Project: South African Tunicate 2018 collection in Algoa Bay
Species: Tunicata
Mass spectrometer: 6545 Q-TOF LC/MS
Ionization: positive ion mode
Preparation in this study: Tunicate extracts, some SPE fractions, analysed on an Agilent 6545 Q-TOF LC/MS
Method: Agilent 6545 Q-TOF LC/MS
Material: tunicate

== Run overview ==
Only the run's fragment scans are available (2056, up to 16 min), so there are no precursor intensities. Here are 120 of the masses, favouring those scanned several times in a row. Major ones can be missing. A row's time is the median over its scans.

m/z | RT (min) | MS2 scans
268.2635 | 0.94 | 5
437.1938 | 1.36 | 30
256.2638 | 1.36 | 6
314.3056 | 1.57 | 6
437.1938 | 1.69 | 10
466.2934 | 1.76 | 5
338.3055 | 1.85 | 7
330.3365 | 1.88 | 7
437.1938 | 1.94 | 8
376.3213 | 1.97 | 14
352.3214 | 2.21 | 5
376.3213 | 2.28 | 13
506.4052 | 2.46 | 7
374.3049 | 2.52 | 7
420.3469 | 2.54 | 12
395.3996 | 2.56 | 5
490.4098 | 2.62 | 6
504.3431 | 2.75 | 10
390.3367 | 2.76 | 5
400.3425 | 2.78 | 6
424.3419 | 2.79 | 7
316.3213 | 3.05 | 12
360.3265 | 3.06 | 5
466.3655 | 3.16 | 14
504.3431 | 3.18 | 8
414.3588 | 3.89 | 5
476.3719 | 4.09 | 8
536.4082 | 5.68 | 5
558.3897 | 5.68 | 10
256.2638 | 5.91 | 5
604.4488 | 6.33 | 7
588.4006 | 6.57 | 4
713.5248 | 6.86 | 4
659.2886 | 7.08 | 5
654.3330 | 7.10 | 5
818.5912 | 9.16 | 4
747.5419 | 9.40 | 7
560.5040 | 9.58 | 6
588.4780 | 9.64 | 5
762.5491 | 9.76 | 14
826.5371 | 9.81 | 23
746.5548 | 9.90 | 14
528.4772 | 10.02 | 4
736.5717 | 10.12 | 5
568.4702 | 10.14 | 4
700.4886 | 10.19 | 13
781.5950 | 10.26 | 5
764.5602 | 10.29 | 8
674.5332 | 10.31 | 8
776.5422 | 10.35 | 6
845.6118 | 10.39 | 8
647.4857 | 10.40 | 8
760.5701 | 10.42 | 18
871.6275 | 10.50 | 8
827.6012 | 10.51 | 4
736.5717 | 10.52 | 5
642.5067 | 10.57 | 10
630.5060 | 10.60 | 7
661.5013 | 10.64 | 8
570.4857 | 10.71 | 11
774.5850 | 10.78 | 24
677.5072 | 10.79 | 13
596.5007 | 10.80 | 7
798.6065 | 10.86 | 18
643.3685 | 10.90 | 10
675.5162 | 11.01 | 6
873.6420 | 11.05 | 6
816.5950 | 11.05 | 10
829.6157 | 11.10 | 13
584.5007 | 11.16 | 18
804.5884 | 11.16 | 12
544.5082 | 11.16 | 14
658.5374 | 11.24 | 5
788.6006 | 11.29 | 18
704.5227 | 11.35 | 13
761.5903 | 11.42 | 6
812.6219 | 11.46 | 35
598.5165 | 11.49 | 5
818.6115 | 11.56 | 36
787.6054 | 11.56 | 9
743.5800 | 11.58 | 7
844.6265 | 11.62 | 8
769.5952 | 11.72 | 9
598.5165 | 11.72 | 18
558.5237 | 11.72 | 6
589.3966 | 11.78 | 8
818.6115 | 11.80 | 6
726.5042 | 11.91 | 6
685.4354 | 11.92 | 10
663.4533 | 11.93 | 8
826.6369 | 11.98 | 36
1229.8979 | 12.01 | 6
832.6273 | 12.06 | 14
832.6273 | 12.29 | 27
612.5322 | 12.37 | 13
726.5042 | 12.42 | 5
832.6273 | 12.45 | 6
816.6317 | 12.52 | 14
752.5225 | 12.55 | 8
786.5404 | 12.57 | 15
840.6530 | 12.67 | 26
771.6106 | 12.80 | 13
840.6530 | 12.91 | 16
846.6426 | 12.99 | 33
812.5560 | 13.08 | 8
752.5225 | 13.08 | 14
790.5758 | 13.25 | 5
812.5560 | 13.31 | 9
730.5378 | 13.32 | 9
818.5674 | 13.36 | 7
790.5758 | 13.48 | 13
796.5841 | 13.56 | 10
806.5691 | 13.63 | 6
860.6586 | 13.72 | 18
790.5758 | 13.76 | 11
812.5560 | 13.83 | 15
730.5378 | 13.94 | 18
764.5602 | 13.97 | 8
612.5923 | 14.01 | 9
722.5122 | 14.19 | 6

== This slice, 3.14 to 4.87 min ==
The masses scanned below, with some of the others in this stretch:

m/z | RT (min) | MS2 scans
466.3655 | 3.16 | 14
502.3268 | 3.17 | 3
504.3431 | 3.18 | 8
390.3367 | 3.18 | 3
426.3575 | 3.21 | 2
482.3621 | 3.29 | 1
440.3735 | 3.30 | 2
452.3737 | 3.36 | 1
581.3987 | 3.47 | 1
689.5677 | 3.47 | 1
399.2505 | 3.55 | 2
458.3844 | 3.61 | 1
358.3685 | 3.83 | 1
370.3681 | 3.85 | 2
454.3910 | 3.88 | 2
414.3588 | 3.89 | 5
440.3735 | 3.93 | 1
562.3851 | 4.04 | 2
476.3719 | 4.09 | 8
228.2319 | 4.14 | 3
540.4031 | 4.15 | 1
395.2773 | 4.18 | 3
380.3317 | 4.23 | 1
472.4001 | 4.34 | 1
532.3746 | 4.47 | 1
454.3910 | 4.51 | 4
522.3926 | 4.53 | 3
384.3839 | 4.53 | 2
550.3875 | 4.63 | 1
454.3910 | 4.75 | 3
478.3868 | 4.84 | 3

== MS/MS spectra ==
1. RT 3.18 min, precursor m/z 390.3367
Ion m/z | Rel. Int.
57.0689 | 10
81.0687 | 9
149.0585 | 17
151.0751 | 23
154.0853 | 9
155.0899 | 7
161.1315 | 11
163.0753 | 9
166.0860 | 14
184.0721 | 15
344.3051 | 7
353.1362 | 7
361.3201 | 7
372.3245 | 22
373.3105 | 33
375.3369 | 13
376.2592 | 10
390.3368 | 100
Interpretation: Formula only (level 4): C25H43NO2, [M+H]+.
Peaks:
- 57.0689 C4H9+
- 81.0687 C6H9+
- 149.0585 C9H9O2+
- 151.0751 C9H11O2+
- 154.0853 C8H12NO2+
- 161.1315 C12H17+
- 163.0753 C10H11O2+
- 166.0860 C9H12NO2+
- 344.3051 C24H40O+•
- 372.3245 C25H42NO+ (H2O lost)
- 373.3105 C25H41O2+ (NH3 lost)
- 390.3368 precursor

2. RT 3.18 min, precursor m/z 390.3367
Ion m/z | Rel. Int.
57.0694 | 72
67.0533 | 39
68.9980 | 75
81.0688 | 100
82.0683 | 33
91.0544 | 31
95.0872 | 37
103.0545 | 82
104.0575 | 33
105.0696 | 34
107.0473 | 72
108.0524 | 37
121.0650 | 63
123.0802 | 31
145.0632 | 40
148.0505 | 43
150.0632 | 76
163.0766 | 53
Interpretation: Ion formula probably C25H44NO2+. (p = 0.82).
Peaks:
- 57.0694 C4H9+
- 67.0533 C5H7+
- 81.0688 C6H9+
- 91.0544 C7H7+
- 103.0545 C8H7+
- 105.0696 C8H9+
- 121.0650 C8H9O+
- 123.0802 C8H11O+
- 148.0505 C9H8O2+•

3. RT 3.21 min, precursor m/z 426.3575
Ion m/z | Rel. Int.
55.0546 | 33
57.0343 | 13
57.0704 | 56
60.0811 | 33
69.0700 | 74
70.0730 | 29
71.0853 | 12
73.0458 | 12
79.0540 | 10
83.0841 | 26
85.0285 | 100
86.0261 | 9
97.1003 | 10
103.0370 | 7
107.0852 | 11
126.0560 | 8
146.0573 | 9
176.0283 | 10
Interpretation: The ion is C25H48NO4+. (p = 1.00). Likely class: Fatty Acyls.
Peaks:
- 55.0546 C4H7+
- 57.0343 C3H5O+
- 57.0704 C4H9+
- 60.0811 C3H10N+
- 69.0700 C5H9+
- 71.0853 C5H11+
- 79.0540 C6H7+
- 85.0285 C4H5O2+
- 97.1003 C7H13+
- 107.0852 C8H11+

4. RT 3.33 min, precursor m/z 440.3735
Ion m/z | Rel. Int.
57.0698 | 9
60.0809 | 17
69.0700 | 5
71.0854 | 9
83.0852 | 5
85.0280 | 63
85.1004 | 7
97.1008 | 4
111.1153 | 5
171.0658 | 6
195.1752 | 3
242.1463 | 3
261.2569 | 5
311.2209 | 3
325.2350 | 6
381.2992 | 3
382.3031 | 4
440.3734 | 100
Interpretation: Lipid: CAR 19:1 (C26H49NO4, [M+H]+). The chain is known only by its carbons and double bonds.
Peaks:
- 57.0698 C4H9+
- 60.0809 C3H10N+
- 69.0700 C5H9+
- 71.0854 C5H11+
- 83.0852 C6H11+
- 85.0280 C4H5O2+
- 85.1004 C6H13+
- 97.1008 C7H13+
- 261.2569 C19H33+
- 311.2209 C18H31O4+
- 325.2350 C19H33O4+
- 381.2992 C23H41O4+ (C3H9N lost)
- 440.3734 precursor

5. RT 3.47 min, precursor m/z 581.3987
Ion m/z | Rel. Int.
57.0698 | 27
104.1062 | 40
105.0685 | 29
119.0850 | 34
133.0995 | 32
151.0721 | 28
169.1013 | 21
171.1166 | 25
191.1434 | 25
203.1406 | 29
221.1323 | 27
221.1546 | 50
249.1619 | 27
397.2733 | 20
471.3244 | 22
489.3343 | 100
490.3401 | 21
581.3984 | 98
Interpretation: By mass alone: 171.1166 C13H15+, 169.1013 C13H13+, 119.0850 C9H11+, 104.1062 C5H14NO+, 57.0698 C4H9+.

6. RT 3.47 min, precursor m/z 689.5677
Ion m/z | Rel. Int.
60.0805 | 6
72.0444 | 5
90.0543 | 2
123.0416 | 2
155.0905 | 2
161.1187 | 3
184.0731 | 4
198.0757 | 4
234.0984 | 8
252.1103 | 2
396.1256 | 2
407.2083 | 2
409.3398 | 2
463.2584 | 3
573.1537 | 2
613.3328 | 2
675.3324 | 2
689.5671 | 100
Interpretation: By mass alone: 90.0543 C3H8NO2+, 72.0444 C3H6NO+, 60.0805 C3H10N+.

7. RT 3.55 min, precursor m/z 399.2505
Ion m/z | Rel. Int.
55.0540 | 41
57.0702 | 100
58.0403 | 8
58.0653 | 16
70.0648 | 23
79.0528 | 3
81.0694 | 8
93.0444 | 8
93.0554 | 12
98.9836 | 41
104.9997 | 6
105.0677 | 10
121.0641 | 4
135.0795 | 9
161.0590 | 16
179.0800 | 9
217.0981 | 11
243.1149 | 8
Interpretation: By mass alone: 93.0444 C5H5N2+, 81.0694 C6H9+, 70.0648 C4H8N+, 58.0653 C3H8N+, 57.0702 C4H9+, 55.0540 C4H7+.

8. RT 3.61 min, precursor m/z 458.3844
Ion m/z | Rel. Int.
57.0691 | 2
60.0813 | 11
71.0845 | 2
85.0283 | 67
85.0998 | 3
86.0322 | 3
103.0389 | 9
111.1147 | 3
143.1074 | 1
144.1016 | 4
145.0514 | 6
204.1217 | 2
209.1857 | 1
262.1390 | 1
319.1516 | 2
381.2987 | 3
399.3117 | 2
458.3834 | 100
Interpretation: [M+H]+ of CAR 19:0;O, C26H51NO5 (rule-based lipid annotation).
Peaks:
- 60.0813 C3H10N+
- 85.0283 C4H5O2+
- 103.0389 C4H7O3+
- 144.1016 C7H14NO2+
- 381.2987 C23H41O4+
- 458.3834 precursor

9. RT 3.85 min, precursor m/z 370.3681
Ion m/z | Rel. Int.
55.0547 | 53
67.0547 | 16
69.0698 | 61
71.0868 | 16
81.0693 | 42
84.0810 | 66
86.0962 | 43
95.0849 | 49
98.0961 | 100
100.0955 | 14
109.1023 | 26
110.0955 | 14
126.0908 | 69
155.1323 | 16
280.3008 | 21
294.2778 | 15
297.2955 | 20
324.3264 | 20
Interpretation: Ion formula probably C23H48NO2+. (p = 0.61).
Peaks:
- 55.0547 C4H7+
- 67.0547 C5H7+
- 69.0698 C5H9+
- 81.0693 C6H9+
- 84.0810 C5H10N+
- 86.0962 C5H12N+
- 95.0849 C7H11+
- 98.0961 C6H12N+
- 110.0955 C7H12N+
- 126.0908 C7H12NO+
- 324.3264 C21H42NO+ (C2H6O lost)

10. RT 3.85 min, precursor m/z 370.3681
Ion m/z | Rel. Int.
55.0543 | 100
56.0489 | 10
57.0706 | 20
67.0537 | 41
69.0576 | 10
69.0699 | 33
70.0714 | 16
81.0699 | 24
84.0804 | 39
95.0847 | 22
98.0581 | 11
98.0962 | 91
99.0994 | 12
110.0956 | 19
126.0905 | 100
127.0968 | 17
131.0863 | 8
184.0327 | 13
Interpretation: Candidate ion formulas, none certain: C23H48NO2+ 0.79. The first would be C23H47NO2 as [M+H]+. If C23H48NO2+: assigned product ions: 126.0905 C7H12NO+, 110.0956 C7H12N+, 98.0962 C6H12N+, 95.0847 C7H11+, 84.0804 C5H10N+, 81.0699 C6H9+, 69.0699 C5H9+, 67.0537 C5H7+, 57.0706 C4H9+, 56.0489 C3H6N+, 55.0543 C4H7+.

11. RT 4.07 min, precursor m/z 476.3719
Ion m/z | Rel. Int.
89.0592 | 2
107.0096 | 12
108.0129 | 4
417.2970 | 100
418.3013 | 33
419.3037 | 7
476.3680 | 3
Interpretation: A weak lead: CAR 20:1, C27H51NO4, [M+Na]+. Another ion of the same compound would help confirm this. (p = 0.58).
Peaks:
- 107.0096 C4H4NaO2+
- 417.2970 C24H42NaO4+ (C3H9N lost)
- 476.3680 precursor

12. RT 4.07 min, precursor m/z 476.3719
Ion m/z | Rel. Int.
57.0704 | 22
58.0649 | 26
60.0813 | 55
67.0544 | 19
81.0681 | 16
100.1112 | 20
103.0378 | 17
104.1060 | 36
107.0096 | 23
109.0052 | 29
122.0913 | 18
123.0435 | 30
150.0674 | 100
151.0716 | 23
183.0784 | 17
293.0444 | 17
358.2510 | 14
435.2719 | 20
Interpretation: Ion formula probably C27H51NNaO4+. Another ion of the same compound would help confirm this. (p = 0.67).
Peaks:
- 57.0704 C4H9+
- 58.0649 C3H8N+
- 60.0813 C3H10N+
- 67.0544 C5H7+
- 100.1112 C6H14N+
- 103.0378 C4H7O3+
- 104.1060 C5H14NO+
- 107.0096 C4H4NaO2+
- 123.0435 C7H7O2+
- 150.0674 C9H10O2+•

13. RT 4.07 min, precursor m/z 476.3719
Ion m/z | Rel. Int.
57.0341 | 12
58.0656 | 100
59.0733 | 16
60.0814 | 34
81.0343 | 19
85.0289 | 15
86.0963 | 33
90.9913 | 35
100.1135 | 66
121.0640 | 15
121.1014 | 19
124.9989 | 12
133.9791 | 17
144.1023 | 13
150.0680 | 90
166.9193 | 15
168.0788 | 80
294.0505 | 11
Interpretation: Ion formula probably C27H51NNaO4+. Another ion of the same compound would help confirm this. (p = 0.67).
Peaks:
- 57.0341 C3H5O+
- 58.0656 C3H8N+
- 60.0814 C3H10N+
- 85.0289 C4H5O2+
- 86.0963 C5H12N+
- 121.0640 C8H9O+
- 121.1014 C9H13+
- 144.1023 C7H14NO2+

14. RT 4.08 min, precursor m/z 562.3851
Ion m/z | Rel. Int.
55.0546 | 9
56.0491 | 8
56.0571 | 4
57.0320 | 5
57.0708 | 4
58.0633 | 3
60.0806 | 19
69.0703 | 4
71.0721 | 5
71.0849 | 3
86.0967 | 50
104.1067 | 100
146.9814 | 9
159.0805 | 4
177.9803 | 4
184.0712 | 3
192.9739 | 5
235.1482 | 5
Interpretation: By mass alone: 104.1067 C5H14NO+, 86.0967 C5H12N+, 60.0806 C3H10N+, 56.0491 C3H6N+, 55.0546 C4H7+.

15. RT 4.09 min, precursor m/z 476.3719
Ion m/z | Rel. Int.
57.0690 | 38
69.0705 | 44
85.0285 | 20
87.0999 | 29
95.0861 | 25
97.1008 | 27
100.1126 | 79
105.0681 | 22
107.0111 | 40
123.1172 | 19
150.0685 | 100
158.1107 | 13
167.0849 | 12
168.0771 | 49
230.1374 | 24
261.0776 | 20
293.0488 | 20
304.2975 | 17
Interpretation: The ion is C27H51NNaO4+. (p = 0.92). Likely class: Fatty Acyls. Another ion of the same compound would help confirm this.
Peaks:
- 57.0690 C4H9+
- 69.0705 C5H9+
- 85.0285 C4H5O2+
- 95.0861 C7H11+
- 97.1008 C7H13+
- 100.1126 C6H14N+
- 123.1172 C9H15+
- 167.0849 C13H11+
- 230.1374 C11H20NO4+

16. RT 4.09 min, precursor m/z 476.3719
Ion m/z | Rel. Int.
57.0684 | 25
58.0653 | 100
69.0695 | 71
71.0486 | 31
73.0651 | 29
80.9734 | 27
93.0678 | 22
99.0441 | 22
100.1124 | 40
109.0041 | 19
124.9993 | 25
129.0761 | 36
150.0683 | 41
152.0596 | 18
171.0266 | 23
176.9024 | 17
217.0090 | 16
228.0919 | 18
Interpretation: Probably CAR 20:1, C27H51NO4, as [M+Na]+. Another ion of the same compound would help confirm this. (p = 0.81).
Peaks:
- 58.0653 C3H8N+
- 69.0695 C5H9+
- 71.0486 C4H7O+
- 73.0651 C4H9O+
- 99.0441 C5H7O2+
- 100.1124 C6H14N+

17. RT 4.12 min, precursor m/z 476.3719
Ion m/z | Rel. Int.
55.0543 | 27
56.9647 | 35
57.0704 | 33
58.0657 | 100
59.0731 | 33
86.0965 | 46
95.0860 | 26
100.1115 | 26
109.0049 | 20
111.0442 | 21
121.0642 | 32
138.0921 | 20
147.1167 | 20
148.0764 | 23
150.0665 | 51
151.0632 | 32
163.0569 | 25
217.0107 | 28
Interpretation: Probably CAR 20:1, C27H51NO4, as [M+Na]+. Another ion of the same compound would help confirm this. (p = 0.78).
Peaks:
- 55.0543 C4H7+
- 57.0704 C4H9+
- 58.0657 C3H8N+
- 86.0965 C5H12N+
- 95.0860 C7H11+
- 100.1115 C6H14N+
- 111.0442 C6H7O2+
- 121.0642 C8H9O+
- 147.1167 C11H15+
- 150.0665 C9H10O2+•
- 151.0632 C8H9NO2+•

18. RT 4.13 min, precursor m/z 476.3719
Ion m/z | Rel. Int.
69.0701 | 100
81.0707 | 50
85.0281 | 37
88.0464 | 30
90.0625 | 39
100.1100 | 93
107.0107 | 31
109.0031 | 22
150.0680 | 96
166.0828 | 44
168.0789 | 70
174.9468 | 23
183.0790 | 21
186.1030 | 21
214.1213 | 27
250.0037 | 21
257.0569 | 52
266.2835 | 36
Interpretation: Ion formula probably C27H51NNaO4+. Another ion of the same compound would help confirm this.

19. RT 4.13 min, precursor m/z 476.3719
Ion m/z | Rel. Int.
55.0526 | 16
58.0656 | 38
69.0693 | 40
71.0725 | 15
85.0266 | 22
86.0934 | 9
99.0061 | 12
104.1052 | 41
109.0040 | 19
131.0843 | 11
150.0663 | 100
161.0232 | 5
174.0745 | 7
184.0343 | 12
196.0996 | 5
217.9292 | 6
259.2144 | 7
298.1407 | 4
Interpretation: Ion formula probably C27H51NNaO4+. Another ion of the same compound would help confirm this. (p = 0.78).
Peaks:
- 58.0656 C3H8N+
- 69.0693 C5H9+
- 85.0266 C2H6NaO2+
- 131.0843 C10H11+
- 150.0663 C9H10O2+•

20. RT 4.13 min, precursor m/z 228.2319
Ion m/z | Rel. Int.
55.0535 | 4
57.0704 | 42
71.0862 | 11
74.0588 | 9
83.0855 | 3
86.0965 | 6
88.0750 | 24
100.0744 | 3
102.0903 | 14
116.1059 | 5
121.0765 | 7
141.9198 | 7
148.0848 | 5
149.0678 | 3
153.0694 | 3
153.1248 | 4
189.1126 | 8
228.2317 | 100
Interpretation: Likely Tetradecanamide, CCCCCCCCCCCCCC(N)=O or a close isomer (C14H29NO, [M+H]+). (p = 0.88). Likely class: Fatty Acyls.
Peaks:
- 55.0535 C4H7+
- 57.0704 C4H9+
- 71.0862 C5H11+
- 74.0588 C3H8NO+
- 83.0855 C6H11+
- 86.0965 C5H12N+
- 88.0750 C4H10NO+
- 100.0744 C5H10NO+
- 102.0903 C5H12NO+
- 116.1059 C6H14NO+
- 228.2317 precursor

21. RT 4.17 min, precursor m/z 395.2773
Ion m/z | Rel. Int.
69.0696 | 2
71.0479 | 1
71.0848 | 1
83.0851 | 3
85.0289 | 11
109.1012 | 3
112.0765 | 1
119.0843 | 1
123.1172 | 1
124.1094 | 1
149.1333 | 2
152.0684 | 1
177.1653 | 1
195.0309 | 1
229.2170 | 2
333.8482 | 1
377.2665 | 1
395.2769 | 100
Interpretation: By mass alone: 123.1172 C9H15+, 119.0843 C9H11+, 109.1012 C8H13+, 85.0289 C4H5O2+, 83.0851 C6H11+, 71.0848 C5H11+, 69.0696 C5H9+.

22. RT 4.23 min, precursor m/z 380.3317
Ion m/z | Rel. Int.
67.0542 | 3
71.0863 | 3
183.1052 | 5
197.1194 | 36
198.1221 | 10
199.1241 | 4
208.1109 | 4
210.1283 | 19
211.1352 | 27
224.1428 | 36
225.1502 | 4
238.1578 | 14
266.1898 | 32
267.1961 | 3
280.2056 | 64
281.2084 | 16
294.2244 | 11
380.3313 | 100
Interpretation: Ion formula probably C27H42N+. (p = 0.65).
Peaks:
- 67.0542 C5H7+
- 197.1194 C14H15N+•
- 211.1352 C15H17N+•
- 224.1428 C16H18N+
- 238.1578 C17H20N+
- 266.1898 C19H24N+
- 280.2056 C20H26N+
- 380.3313 precursor

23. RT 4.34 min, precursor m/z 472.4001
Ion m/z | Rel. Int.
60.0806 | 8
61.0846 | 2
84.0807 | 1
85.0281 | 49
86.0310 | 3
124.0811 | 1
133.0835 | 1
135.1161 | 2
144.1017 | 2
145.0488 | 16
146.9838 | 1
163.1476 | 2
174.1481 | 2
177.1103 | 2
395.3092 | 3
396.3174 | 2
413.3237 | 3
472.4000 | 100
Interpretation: [M+H]+ of CAR 20:0;O, C27H53NO5 (rule-based lipid annotation).
Peaks:
- 60.0806 C3H10N+
- 85.0281 C4H5O2+
- 145.0488 C6H9O4+
- 174.1481 C9H20NO2+
- 413.3237 C24H45O5+ (C3H9N lost)
- 472.4000 precursor

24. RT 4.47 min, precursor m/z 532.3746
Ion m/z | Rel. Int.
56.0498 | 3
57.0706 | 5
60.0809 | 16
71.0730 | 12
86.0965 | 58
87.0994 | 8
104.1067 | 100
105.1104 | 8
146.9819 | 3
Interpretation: Probably LPC O-18:0, C26H56NO6P, as [M+Na]+. (p = 0.75).
Peaks:
- 57.0706 C4H9+
- 60.0809 C3H10N+
- 86.0965 C5H12N+
- 104.1067 C5H14NO+

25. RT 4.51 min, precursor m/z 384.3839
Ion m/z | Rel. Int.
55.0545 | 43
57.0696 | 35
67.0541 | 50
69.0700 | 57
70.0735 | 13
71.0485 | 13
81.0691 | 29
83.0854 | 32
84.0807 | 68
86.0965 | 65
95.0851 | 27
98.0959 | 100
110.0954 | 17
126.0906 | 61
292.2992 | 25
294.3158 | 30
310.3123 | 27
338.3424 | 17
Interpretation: Ion C24H50NO2+, likely [M+H]+ of C24H49NO2; structure open. (p = 0.82).
Peaks:
- 55.0545 C4H7+
- 57.0696 C4H9+
- 67.0541 C5H7+
- 69.0700 C5H9+
- 71.0485 C4H7O+
- 81.0691 C6H9+
- 83.0854 C6H11+
- 84.0807 C5H10N+
- 86.0965 C5H12N+
- 95.0851 C7H11+
- 98.0959 C6H12N+
- 110.0954 C7H12N+
- 126.0906 C7H12NO+
- 294.3158 C20H40N+ (C4H10O2 lost)
- 338.3424 C22H44NO+ (C2H6O lost)

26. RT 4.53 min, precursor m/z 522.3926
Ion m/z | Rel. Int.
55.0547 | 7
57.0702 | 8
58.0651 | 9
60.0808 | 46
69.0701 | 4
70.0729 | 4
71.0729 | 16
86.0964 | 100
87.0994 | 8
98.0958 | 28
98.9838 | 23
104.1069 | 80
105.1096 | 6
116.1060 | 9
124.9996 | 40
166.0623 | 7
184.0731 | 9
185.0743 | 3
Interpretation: Probably LPC O-19:1, C27H56NO6P, as [M+H]+. (p = 0.88).
Peaks:
- 55.0547 C4H7+
- 57.0702 C4H9+
- 58.0651 C3H8N+
- 60.0808 C3H10N+
- 69.0701 C5H9+
- 86.0964 C5H12N+
- 98.0958 C6H12N+
- 98.9838 H4O4P+
- 104.1069 C5H14NO+
- 116.1060 C6H14NO+
- 124.9996 C2H6O4P+
- 166.0623 C5H13NO3P+

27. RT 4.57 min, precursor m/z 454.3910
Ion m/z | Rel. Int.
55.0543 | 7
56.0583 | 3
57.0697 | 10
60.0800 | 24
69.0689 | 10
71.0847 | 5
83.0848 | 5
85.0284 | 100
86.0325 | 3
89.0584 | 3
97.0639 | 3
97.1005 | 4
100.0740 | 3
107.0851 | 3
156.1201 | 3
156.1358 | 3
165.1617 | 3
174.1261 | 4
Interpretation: The ion is C27H52NO4+. (p = 1.00). Likely class: Fatty Acyls.
Peaks:
- 55.0543 C4H7+
- 57.0697 C4H9+
- 60.0800 C3H10N+
- 69.0689 C5H9+
- 71.0847 C5H11+
- 83.0848 C6H11+
- 85.0284 C4H5O2+

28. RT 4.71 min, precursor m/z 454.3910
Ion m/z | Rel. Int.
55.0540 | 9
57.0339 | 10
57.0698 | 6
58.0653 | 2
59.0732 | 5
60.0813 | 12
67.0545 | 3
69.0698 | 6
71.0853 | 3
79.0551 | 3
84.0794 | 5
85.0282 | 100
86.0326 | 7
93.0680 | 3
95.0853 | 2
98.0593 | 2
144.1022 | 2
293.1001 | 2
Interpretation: The ion is C27H52NO4+. (p = 1.00).
Peaks:
- 55.0540 C4H7+
- 57.0339 C3H5O+
- 57.0698 C4H9+
- 60.0813 C3H10N+
- 69.0698 C5H9+
- 85.0282 C4H5O2+

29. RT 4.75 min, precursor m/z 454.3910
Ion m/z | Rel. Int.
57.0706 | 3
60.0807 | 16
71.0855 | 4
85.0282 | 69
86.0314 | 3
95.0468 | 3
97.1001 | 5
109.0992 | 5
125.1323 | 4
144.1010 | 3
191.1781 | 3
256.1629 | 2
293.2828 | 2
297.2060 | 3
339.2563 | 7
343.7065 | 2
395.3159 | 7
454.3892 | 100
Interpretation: CAR 20:1, C27H51NO4, [M+H]+; acylcarnitine by its class-specific fragments.
Peaks:
- 57.0706 C4H9+
- 60.0807 C3H10N+
- 71.0855 C5H11+
- 85.0282 C4H5O2+
- 97.1001 C7H13+
- 125.1323 C9H17+
- 144.1010 C7H14NO2+
- 191.1781 C14H23+
- 395.3159 C24H43O4+ (C3H9N lost)
- 454.3892 precursor

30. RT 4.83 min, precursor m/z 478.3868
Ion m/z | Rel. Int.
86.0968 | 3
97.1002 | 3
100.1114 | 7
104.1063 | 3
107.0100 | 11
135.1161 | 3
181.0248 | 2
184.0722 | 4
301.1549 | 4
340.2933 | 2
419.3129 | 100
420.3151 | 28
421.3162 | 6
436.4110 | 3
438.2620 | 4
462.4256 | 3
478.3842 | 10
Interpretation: A weak lead: CAR 20:0, C27H53NO4, [M+Na]+. Another ion of the same compound would help confirm this. (p = 0.64).
Peaks:
- 100.1114 C6H14N+
- 107.0100 C4H4NaO2+
- 419.3129 C24H44NaO4+ (C3H9N lost)
- 478.3842 precursor

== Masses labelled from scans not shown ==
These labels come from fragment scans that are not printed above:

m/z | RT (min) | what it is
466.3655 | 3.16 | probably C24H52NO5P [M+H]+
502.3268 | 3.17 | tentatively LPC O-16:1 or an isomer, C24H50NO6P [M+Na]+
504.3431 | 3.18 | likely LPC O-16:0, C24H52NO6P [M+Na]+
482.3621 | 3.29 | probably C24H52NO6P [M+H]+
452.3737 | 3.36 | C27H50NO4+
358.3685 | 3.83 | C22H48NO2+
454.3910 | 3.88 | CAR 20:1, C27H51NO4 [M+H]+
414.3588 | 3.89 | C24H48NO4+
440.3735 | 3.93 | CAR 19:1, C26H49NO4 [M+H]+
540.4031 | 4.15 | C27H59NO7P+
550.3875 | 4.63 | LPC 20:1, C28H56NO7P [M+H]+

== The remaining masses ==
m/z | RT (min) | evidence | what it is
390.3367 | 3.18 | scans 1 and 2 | probably C25H43NO2 [M+H]+
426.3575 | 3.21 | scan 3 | C25H48NO4+
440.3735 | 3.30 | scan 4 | CAR 19:1, C26H49NO4 [M+H]+
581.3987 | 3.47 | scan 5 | unknown
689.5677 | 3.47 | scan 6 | unknown
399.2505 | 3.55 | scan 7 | unknown
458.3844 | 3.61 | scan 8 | CAR 19:0;O, C26H51NO5 [M+H]+
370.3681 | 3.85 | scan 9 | tentatively C23H48NO2+
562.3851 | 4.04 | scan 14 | unknown
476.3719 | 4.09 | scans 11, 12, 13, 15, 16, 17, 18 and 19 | likely CAR 20:1, C27H51NO4 [M+Na]+
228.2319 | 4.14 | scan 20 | likely Tetradecanamide or an isomer, C14H29NO [M+H]+, usually a lab contaminant
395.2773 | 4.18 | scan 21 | unknown
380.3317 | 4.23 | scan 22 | tentatively C27H42N+
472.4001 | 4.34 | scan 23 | CAR 20:0;O, C27H53NO5 [M+H]+
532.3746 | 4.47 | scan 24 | likely LPC O-18:0, C26H56NO6P [M+Na]+
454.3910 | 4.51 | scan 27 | C27H52NO4+
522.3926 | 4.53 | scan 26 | likely LPC O-19:1, C27H56NO6P [M+H]+
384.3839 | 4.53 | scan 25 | probably C24H49NO2 [M+H]+
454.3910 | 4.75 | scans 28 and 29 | CAR 20:1, C27H51NO4 [M+H]+
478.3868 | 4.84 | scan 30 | tentatively CAR 20:0, C27H53NO4 [M+Na]+